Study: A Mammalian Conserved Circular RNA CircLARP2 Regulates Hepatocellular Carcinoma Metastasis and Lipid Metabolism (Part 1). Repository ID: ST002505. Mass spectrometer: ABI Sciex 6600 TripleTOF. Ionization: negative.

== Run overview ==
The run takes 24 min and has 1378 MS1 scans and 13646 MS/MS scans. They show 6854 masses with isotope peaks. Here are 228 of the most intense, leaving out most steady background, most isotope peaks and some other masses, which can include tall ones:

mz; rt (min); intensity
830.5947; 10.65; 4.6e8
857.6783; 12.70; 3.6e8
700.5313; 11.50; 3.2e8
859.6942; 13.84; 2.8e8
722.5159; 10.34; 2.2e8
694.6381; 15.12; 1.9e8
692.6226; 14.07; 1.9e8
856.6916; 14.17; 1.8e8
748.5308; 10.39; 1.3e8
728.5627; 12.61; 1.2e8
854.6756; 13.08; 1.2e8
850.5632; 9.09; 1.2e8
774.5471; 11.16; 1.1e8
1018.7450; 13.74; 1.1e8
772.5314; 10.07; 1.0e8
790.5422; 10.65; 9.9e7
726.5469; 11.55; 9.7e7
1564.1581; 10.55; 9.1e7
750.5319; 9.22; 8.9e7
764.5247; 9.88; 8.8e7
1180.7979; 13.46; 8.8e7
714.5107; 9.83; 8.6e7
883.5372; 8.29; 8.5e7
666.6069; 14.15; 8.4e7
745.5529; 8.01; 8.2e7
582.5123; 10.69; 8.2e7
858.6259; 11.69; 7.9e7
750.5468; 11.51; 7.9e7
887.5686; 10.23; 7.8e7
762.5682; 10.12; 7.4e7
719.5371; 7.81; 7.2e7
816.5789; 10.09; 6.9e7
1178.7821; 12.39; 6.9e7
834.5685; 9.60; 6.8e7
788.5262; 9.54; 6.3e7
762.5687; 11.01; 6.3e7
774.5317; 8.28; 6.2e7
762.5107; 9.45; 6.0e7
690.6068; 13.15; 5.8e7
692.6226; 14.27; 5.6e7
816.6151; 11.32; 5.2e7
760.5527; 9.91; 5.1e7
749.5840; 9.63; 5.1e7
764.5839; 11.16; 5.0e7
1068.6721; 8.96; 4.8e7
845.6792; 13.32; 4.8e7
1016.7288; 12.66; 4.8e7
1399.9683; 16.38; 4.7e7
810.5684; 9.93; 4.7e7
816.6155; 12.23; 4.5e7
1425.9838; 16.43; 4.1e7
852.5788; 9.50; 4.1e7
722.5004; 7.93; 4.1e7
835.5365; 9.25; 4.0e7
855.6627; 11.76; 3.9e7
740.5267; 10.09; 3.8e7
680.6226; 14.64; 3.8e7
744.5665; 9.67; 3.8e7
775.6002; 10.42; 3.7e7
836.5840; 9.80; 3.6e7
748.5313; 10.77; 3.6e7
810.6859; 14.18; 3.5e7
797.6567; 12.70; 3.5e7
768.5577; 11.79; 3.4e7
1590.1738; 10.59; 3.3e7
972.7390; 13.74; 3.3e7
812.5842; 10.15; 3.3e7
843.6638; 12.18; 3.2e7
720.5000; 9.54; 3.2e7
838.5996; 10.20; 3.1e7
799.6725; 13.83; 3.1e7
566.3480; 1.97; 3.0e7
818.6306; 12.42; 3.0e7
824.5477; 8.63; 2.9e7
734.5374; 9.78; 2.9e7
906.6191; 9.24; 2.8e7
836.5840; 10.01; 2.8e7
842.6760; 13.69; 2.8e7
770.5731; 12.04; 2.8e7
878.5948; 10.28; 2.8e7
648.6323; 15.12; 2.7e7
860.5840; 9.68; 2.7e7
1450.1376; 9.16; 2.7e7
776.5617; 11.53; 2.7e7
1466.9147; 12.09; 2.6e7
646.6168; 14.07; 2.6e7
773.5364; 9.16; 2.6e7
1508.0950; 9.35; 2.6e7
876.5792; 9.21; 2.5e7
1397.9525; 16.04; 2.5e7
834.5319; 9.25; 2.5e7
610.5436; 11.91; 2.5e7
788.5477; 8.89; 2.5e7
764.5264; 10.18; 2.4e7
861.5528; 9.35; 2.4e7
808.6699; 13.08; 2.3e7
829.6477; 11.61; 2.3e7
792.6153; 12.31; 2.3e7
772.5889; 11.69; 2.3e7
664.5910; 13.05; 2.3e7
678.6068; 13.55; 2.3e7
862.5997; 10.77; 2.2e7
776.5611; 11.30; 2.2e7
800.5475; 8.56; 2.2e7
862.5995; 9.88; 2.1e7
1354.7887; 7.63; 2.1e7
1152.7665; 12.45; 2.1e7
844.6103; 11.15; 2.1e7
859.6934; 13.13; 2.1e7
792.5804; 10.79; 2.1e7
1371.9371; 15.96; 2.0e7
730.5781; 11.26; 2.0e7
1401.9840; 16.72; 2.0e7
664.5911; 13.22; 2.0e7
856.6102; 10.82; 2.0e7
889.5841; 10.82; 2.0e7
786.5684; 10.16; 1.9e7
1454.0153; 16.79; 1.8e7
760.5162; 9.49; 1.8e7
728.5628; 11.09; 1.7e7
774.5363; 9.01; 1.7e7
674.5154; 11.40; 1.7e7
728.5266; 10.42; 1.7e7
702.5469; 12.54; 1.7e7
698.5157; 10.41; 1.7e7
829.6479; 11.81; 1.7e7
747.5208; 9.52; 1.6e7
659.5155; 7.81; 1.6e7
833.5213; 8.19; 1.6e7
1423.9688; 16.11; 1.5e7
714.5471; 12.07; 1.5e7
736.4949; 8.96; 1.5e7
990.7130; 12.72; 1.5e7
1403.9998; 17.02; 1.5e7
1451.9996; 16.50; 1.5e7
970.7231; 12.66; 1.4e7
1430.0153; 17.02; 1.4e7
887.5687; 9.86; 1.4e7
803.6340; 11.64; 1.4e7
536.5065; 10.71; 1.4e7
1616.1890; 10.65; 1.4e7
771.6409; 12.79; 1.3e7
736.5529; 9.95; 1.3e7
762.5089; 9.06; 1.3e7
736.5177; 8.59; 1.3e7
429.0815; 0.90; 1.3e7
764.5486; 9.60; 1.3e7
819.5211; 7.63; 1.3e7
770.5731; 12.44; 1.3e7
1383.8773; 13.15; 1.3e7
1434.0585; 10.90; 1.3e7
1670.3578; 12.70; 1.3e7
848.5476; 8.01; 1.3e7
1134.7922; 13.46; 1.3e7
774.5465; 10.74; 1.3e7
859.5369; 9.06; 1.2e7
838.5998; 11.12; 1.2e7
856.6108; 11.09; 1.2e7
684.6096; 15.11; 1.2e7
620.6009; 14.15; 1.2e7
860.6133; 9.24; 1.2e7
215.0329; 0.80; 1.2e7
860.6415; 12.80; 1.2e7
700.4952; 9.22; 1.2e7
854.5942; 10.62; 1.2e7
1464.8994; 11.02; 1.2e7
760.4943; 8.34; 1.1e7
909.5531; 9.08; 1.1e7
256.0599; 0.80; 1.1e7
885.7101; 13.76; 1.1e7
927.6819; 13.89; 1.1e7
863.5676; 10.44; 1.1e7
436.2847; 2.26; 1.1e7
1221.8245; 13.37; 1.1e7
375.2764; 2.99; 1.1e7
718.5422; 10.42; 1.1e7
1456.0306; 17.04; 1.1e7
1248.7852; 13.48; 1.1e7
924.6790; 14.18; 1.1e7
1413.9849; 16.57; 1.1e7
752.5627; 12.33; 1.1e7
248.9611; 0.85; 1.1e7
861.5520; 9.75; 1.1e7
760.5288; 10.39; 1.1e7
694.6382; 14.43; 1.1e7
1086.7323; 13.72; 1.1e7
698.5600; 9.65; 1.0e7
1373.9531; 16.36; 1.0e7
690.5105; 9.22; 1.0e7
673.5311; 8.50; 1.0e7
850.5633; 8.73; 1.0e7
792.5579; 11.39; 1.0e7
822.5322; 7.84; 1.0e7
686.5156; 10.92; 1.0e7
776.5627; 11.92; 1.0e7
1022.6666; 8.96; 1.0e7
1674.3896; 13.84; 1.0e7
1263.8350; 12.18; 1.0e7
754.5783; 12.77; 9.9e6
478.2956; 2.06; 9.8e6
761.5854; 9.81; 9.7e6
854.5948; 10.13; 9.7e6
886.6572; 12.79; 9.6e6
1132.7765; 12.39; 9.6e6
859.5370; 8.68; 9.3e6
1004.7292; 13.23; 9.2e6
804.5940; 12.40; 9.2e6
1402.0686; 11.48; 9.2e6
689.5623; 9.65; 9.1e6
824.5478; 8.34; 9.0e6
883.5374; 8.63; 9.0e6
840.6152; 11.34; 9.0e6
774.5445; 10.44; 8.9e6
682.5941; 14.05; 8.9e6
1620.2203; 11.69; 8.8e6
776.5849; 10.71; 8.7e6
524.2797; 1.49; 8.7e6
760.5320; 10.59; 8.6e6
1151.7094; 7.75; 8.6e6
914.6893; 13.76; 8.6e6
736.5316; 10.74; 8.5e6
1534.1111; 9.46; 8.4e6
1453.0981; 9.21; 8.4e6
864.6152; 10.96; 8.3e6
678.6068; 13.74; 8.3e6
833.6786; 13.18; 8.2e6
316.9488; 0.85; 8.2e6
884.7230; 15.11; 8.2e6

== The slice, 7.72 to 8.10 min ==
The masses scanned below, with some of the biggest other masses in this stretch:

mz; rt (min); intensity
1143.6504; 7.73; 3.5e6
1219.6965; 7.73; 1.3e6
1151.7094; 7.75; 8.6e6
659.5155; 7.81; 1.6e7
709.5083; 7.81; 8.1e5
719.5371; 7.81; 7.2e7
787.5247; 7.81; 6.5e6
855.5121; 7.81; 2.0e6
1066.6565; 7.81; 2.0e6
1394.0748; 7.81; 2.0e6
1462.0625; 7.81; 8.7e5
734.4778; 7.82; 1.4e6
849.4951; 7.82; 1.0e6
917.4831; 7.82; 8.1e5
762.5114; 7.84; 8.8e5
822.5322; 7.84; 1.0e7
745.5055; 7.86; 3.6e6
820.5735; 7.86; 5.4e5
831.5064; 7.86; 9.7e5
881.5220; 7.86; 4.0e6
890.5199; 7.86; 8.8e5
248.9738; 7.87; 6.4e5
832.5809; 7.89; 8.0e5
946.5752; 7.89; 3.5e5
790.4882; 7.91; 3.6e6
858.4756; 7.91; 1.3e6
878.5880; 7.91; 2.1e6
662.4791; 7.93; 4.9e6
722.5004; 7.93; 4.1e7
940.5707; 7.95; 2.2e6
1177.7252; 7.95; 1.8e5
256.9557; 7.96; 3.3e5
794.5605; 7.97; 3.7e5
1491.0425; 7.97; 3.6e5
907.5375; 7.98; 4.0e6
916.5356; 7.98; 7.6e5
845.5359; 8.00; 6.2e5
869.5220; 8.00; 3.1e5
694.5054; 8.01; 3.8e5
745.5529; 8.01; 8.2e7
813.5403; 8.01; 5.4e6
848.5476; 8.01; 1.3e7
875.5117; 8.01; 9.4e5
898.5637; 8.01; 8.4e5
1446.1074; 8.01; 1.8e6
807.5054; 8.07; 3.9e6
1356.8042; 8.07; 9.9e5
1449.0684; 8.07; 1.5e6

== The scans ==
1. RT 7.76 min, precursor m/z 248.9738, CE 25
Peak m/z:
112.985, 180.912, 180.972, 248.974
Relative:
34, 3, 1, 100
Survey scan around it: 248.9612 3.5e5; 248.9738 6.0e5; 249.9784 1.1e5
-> Reads as inorganic or metal-containing ion. This scan alone may not settle the call. (p = 0.78)

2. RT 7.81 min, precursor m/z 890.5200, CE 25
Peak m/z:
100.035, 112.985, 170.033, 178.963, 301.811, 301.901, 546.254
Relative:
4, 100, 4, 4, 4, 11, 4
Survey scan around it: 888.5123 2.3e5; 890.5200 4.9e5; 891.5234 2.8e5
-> Tentative composition C46H78NNaO12P-. This ion alone may not settle the call.

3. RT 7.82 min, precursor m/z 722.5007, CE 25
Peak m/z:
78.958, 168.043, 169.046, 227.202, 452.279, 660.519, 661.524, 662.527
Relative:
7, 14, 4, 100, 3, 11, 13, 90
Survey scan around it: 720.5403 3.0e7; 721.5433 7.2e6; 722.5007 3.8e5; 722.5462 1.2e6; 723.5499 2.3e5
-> A weak lead: PC 28:0, C36H72NO8P, [M+HCOO]-. (p = 0.67) The spectrum may be mixed.
Assigned peaks: 168.043 C4H11NO4P-; 227.202 C14H27O2-

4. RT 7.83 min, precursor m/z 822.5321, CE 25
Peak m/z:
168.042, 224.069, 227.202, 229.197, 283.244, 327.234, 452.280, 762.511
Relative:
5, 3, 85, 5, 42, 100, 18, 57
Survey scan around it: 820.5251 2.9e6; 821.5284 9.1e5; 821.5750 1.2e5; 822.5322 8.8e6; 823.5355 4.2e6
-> PC 14:0_22:6, C44H76NO8P, [M+HCOO]-; phosphatidylcholine by its class-specific fragments.
Assigned peaks: 227.202 C14H27O2-; 229.197 C17H25-; 283.244 C21H31-; 327.234 C22H31O2-; 452.280 C21H43NO7P-; 762.511 C43H73NO8P- (C2H4O2 lost)

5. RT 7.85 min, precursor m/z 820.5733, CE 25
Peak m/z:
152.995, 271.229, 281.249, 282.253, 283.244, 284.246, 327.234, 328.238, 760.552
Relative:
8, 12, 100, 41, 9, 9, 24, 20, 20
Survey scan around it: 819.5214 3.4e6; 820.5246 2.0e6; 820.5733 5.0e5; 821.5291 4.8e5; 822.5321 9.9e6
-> A weak lead: PC 34:1;O, C42H82NO9P, [M+HCOO]-. (p = 0.52) The spectrum may be mixed.
Assigned peaks: 271.229 C16H31O3-; 281.249 C18H33O2-; 283.244 C21H31-; 327.234 C22H31O2-; 760.552 C41H79NO9P- (C2H4O2 lost)

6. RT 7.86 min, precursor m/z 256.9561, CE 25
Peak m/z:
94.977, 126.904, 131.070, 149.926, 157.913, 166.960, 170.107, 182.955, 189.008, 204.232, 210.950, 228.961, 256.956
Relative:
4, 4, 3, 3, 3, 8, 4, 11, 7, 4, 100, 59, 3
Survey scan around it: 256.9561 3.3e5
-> Reads as inorganic or metal-containing ion. (p = 0.80)

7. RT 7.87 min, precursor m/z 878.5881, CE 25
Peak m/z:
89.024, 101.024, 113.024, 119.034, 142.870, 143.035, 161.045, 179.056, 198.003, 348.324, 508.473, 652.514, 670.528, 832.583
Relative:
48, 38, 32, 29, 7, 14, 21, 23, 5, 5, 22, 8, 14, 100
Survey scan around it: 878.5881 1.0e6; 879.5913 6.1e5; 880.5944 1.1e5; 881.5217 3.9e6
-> Ion formula C45H84NO15-; adduct and structure open. (p = 0.97). Likely class: Sphingolipids.
Assigned peaks: 101.024 C4H5O3-; 113.024 C5H5O3-; 143.035 C6H7O4-; 179.056 C6H11O6-; 670.528 C38H72NO8-; 832.583 C44H82NO13- (CH2O2 lost)

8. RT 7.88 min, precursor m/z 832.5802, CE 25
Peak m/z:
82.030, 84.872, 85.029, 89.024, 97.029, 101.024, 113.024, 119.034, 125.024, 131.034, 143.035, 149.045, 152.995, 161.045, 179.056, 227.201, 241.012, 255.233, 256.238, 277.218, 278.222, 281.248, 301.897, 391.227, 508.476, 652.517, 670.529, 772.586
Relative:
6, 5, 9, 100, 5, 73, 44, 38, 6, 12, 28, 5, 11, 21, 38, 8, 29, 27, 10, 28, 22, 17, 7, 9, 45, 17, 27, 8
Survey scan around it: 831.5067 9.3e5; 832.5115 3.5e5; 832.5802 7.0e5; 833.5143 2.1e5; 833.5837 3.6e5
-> Appears at about the same time as scan 7, and the two masses fit one molecule, C44H83NO13, as [M+HCOO]- there and [M-H]- here. So this ion is probably C44H82NO13-.

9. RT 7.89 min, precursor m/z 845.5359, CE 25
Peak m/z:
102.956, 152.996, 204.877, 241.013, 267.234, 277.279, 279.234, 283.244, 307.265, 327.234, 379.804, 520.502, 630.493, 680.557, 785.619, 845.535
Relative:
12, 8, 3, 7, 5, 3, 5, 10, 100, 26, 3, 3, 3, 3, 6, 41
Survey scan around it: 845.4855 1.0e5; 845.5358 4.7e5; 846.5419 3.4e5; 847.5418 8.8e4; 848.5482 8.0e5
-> Fragments are those of a phosphatidylglycerol (or its isomer BMP). Mass fits PG 20:2_22:6, C48H79O10P, as [M-H]-.
Assigned peaks: 152.996 C3H6O5P-; 241.013 C6H10O8P-; 267.234 C17H31O2-; 279.234 C18H31O2-; 283.244 C21H31-; 307.265 C20H35O2-; 327.234 C22H31O2-; 845.535 C48H78O10P- precursor

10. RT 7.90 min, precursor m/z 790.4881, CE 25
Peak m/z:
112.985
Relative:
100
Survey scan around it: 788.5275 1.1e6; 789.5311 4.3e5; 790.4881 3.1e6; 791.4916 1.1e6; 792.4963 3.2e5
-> Comes out with scan 3, and the two masses fit one molecule, C36H72NO8P, as [M+HCOO]- there and [M+HCOO+HCOONa]- here. So this ion is probably C38H74NNaO12P-.

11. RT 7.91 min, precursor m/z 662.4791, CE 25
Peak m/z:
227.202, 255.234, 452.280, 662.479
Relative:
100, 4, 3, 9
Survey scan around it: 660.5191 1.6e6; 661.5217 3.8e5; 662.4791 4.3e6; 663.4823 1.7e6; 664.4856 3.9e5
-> Ion formula C35H69NO8P-; adduct and structure open. (p = 1.00). Likely class: Glycerophospholipids.
Assigned peaks: 227.202 C14H27O2-; 662.479 C35H69NO8P- precursor

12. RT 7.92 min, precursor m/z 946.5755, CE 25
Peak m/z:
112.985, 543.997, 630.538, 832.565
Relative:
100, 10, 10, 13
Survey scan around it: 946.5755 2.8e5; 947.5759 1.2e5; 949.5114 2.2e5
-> Appears at about the same time as scan 7, and together they fit one molecule, C44H83NO13, as [M+HCOO]- there and [M+HCOO+HCOONa]- here. Without that clue: A weak lead: Hex2Cer 32:1;O2, C44H83NO13, [M+CF3COO]-. This ion alone may not settle the call. (p = 0.66).
Assigned peaks: 112.985 C2F3O2-; 832.565 C41H80F2NO13-

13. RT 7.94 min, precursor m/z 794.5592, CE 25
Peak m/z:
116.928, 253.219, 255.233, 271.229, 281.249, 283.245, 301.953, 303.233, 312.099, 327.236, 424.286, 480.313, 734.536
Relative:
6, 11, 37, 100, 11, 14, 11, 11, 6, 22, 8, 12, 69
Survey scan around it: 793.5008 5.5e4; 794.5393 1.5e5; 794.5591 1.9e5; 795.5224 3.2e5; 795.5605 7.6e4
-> Tentative composition C41H81NO11P-. (p = 0.60) The spectrum may be mixed.
Assigned peaks: 255.233 C16H31O2-; 271.229 C16H31O3-; 281.249 C18H33O2-; 283.245 C21H31-; 424.286 C20H43NO6P-; 734.536 C39H77NO9P- (C2H4O2 lost)

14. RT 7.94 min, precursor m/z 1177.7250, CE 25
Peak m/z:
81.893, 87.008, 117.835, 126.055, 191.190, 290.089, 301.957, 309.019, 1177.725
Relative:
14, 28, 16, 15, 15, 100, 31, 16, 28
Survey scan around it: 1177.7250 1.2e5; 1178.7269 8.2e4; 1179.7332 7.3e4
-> Ion C59H105N2O21-, likely [M-H]- of C59H106N2O21; structure open. (p = 0.74).
Structure candidates for C59H106N2O21 [M-H]-, most likely first: GM3 d18:1/18:1, CCCCCCC=CCCCCCCCCCC(=O)NC(COC1OC(CO)C(OC2OC(CO)C(O)C(OC3(C(=O)O)CC(O)C(NC(C)=O)C(C(O)C(O)CO)O3)C2O)C(O)C1O)C(O)C=CCCCCCCCCCCCCC, p=0.31; GM3 d20:0/16:2, CCCC=CCC=CCCCCCCCC(=O)NC(COC1OC(CO)C(OC2OC(CO)C(O)C(OC3(C(=O)O)CC(O)C(NC(C)=O)C(C(O)C(O)CO)O3)C2O)C(O)C1O)C(O)CCCCCCCCCCCCCCCCC, p=0.04; GM3 d20:1/16:1, CCCCCCC=CCCCCCCCC(=O)NC(COC1OC(CO)C(OC2OC(CO)C(O)C(OC3(C(=O)O)CC(O)C(NC(C)=O)C(C(O)C(O)CO)O3)C2O)C(O)C1O)C(O)C=CCCCCCCCCCCCCCCC, p=0.04; GM3 d18:0/18:2, CCCCCC=CCC=CCCCCCCCC(=O)NC(COC1OC(CO)C(OC2OC(CO)C(O)C(OC3(C(=O)O)CC(O)C(NC(C)=O)C(C(O)C(O)CO)O3)C2O)C(O)C1O)C(O)CCCCCCCCCCCCCCC, p=0.03; other, p=0.58
Assigned peaks: 290.089 C11H16NO8-; 1177.725 C59H105N2O21- precursor

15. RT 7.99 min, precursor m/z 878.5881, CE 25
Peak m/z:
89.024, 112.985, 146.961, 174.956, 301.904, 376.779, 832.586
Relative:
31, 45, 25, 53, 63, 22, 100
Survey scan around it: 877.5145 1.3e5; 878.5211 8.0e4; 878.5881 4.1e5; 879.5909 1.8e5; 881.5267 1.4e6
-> Appears at about the same time as scan 12, and the two masses fit one molecule, C44H83NO13, as [M+CF3COO]- there and [M+HCOO]- here. So this ion is probably C45H84NO15-.

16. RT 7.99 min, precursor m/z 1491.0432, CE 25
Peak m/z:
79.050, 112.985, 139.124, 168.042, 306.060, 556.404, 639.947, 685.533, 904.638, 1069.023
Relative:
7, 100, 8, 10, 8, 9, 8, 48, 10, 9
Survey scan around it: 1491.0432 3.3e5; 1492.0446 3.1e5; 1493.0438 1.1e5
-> No confident formula. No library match.

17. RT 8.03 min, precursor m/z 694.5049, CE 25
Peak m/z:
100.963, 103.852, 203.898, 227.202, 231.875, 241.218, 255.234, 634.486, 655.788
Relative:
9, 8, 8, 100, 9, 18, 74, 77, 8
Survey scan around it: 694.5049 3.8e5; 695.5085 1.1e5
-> Ion formula C36H73NO9P-; adduct and structure open. (p = 0.98). Likely class: Glycerophospholipids.
Assigned peaks: 227.202 C14H27O2-; 241.218 C15H29O2-; 255.234 C16H31O2-

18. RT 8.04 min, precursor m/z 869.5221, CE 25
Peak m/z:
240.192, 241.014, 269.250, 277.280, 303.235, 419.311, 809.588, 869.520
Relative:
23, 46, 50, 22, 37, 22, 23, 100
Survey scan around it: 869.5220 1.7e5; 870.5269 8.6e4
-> Ion C46H78O13P-, likely [M-H]- of C46H79O13P; structure open.

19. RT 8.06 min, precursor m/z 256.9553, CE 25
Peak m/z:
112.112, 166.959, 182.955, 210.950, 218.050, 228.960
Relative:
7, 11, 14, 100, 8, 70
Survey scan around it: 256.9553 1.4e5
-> Reads as inorganic or metal-containing ion. (p = 0.80)

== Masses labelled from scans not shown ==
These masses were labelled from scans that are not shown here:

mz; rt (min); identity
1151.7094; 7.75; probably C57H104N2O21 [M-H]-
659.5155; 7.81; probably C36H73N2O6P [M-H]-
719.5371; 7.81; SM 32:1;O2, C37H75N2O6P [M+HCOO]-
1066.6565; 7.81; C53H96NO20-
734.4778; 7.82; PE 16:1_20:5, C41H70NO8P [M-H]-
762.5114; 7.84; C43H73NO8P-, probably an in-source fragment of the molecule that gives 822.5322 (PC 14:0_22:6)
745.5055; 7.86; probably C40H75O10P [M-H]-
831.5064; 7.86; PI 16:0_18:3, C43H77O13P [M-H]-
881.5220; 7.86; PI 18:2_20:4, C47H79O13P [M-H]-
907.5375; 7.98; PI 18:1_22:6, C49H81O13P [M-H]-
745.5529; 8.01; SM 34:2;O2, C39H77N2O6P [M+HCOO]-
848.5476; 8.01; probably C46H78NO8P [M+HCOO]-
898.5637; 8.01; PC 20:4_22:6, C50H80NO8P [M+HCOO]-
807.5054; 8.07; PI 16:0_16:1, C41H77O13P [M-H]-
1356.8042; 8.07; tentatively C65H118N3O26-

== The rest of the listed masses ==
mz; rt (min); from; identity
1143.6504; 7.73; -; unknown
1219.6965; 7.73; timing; probably [M-H+HCOONa]- of the molecule that gives 1151.7094 (C57H104N2O21)
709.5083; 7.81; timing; probably [M+Cl]- of the molecule that gives 719.5371 (SM 32:1;O2)
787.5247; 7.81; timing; probably [M+HCOO+HCOONa]- of the molecule that gives 719.5371 (SM 32:1;O2)
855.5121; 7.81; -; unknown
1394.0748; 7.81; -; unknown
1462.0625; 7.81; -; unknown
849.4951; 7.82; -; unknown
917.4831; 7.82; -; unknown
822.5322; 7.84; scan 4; PC 14:0_22:6, C44H76NO8P [M+HCOO]-
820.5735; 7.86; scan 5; tentatively PC 34:1;O, C42H82NO9P [M+HCOO]- (the spectrum may be mixed)
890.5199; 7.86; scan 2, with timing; probably [M+HCOO+HCOONa]- of the molecule that gives 822.5322 (PC 14:0_22:6)
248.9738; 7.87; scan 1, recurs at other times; probably an inorganic or metal-containing ion (perhaps background, or a peak's tail)
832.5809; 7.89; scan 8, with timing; probably [M-H]- of the molecule that gives 946.5752 (tentatively Hex2Cer 32:1;O2)
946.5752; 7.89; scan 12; tentatively Hex2Cer 32:1;O2, C44H83NO13 [M+CF3COO]-
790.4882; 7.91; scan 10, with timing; probably [M+HCOO+HCOONa]- of the molecule that gives 722.5004 (tentatively PC 28:0)
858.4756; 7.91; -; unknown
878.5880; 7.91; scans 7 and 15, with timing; probably [M+HCOO]- of the molecule that gives 946.5752 (tentatively Hex2Cer 32:1;O2)
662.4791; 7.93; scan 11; C35H69NO8P-
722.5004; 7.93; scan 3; tentatively PC 28:0, C36H72NO8P [M+HCOO]- (the spectrum may be mixed)
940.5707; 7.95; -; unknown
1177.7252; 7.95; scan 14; probably C59H106N2O21 [M-H]-
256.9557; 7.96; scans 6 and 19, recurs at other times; probably an inorganic or metal-containing ion (perhaps background, or a peak's tail)
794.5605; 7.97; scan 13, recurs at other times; tentatively C41H81NO11P- (the spectrum may be mixed) (perhaps background, or a peak's tail)
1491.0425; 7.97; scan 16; unknown
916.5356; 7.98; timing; probably [M+HCOO+HCOONa]- of the molecule that gives 848.5476 (C46H78NO8P)
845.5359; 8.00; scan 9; PG 20:2_22:6 or its isomer BMP, C48H79O10P [M-H]-
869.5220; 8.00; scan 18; probably C46H79O13P [M-H]-
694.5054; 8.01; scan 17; C36H73NO9P-
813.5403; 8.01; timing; probably [M+HCOO+HCOONa]- of the molecule that gives 745.5529 (SM 34:2;O2)
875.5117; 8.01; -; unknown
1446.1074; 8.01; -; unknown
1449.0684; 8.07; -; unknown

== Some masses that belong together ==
- At 7.75 min, 2 masses probably come from one molecule, C57H104N2O21: 1151.7094 [M-H]- and 1219.6965 [M-H+HCOONa]-.
- At 7.81 min, 3 masses probably come from one molecule, SM 32:1;O2 (C37H75N2O6P): 719.5371 [M+HCOO]-, 709.5083 [M+Cl]- and 787.5247 [M+HCOO+HCOONa]-.
- At 7.84 min, 3 masses probably come from one molecule, PC 14:0_22:6 (C44H76NO8P): 822.5322 [M+HCOO]-, 890.5199 [M+HCOO+HCOONa]- and 762.5114 fragment.
- At 7.89 min, 3 masses probably come from one molecule, tentatively Hex2Cer 32:1;O2 (C44H83NO13): 946.5752 [M+CF3COO]-, 832.5809 [M-H]- and 878.5880 [M+HCOO]-.
- At 7.93 min, 2 masses probably come from one molecule, tentatively PC 28:0 (C36H72NO8P): 722.5004 [M+HCOO]- and 790.4882 [M+HCOO+HCOONa]-.
- At 8.01 min, 2 masses probably come from one molecule, SM 34:2;O2 (C39H77N2O6P): 745.5529 [M+HCOO]- and 813.5403 [M+HCOO+HCOONa]-.
- At 8.01 min, 2 masses probably come from one molecule, C46H78NO8P: 848.5476 [M+HCOO]- and 916.5356 [M+HCOO+HCOONa]-.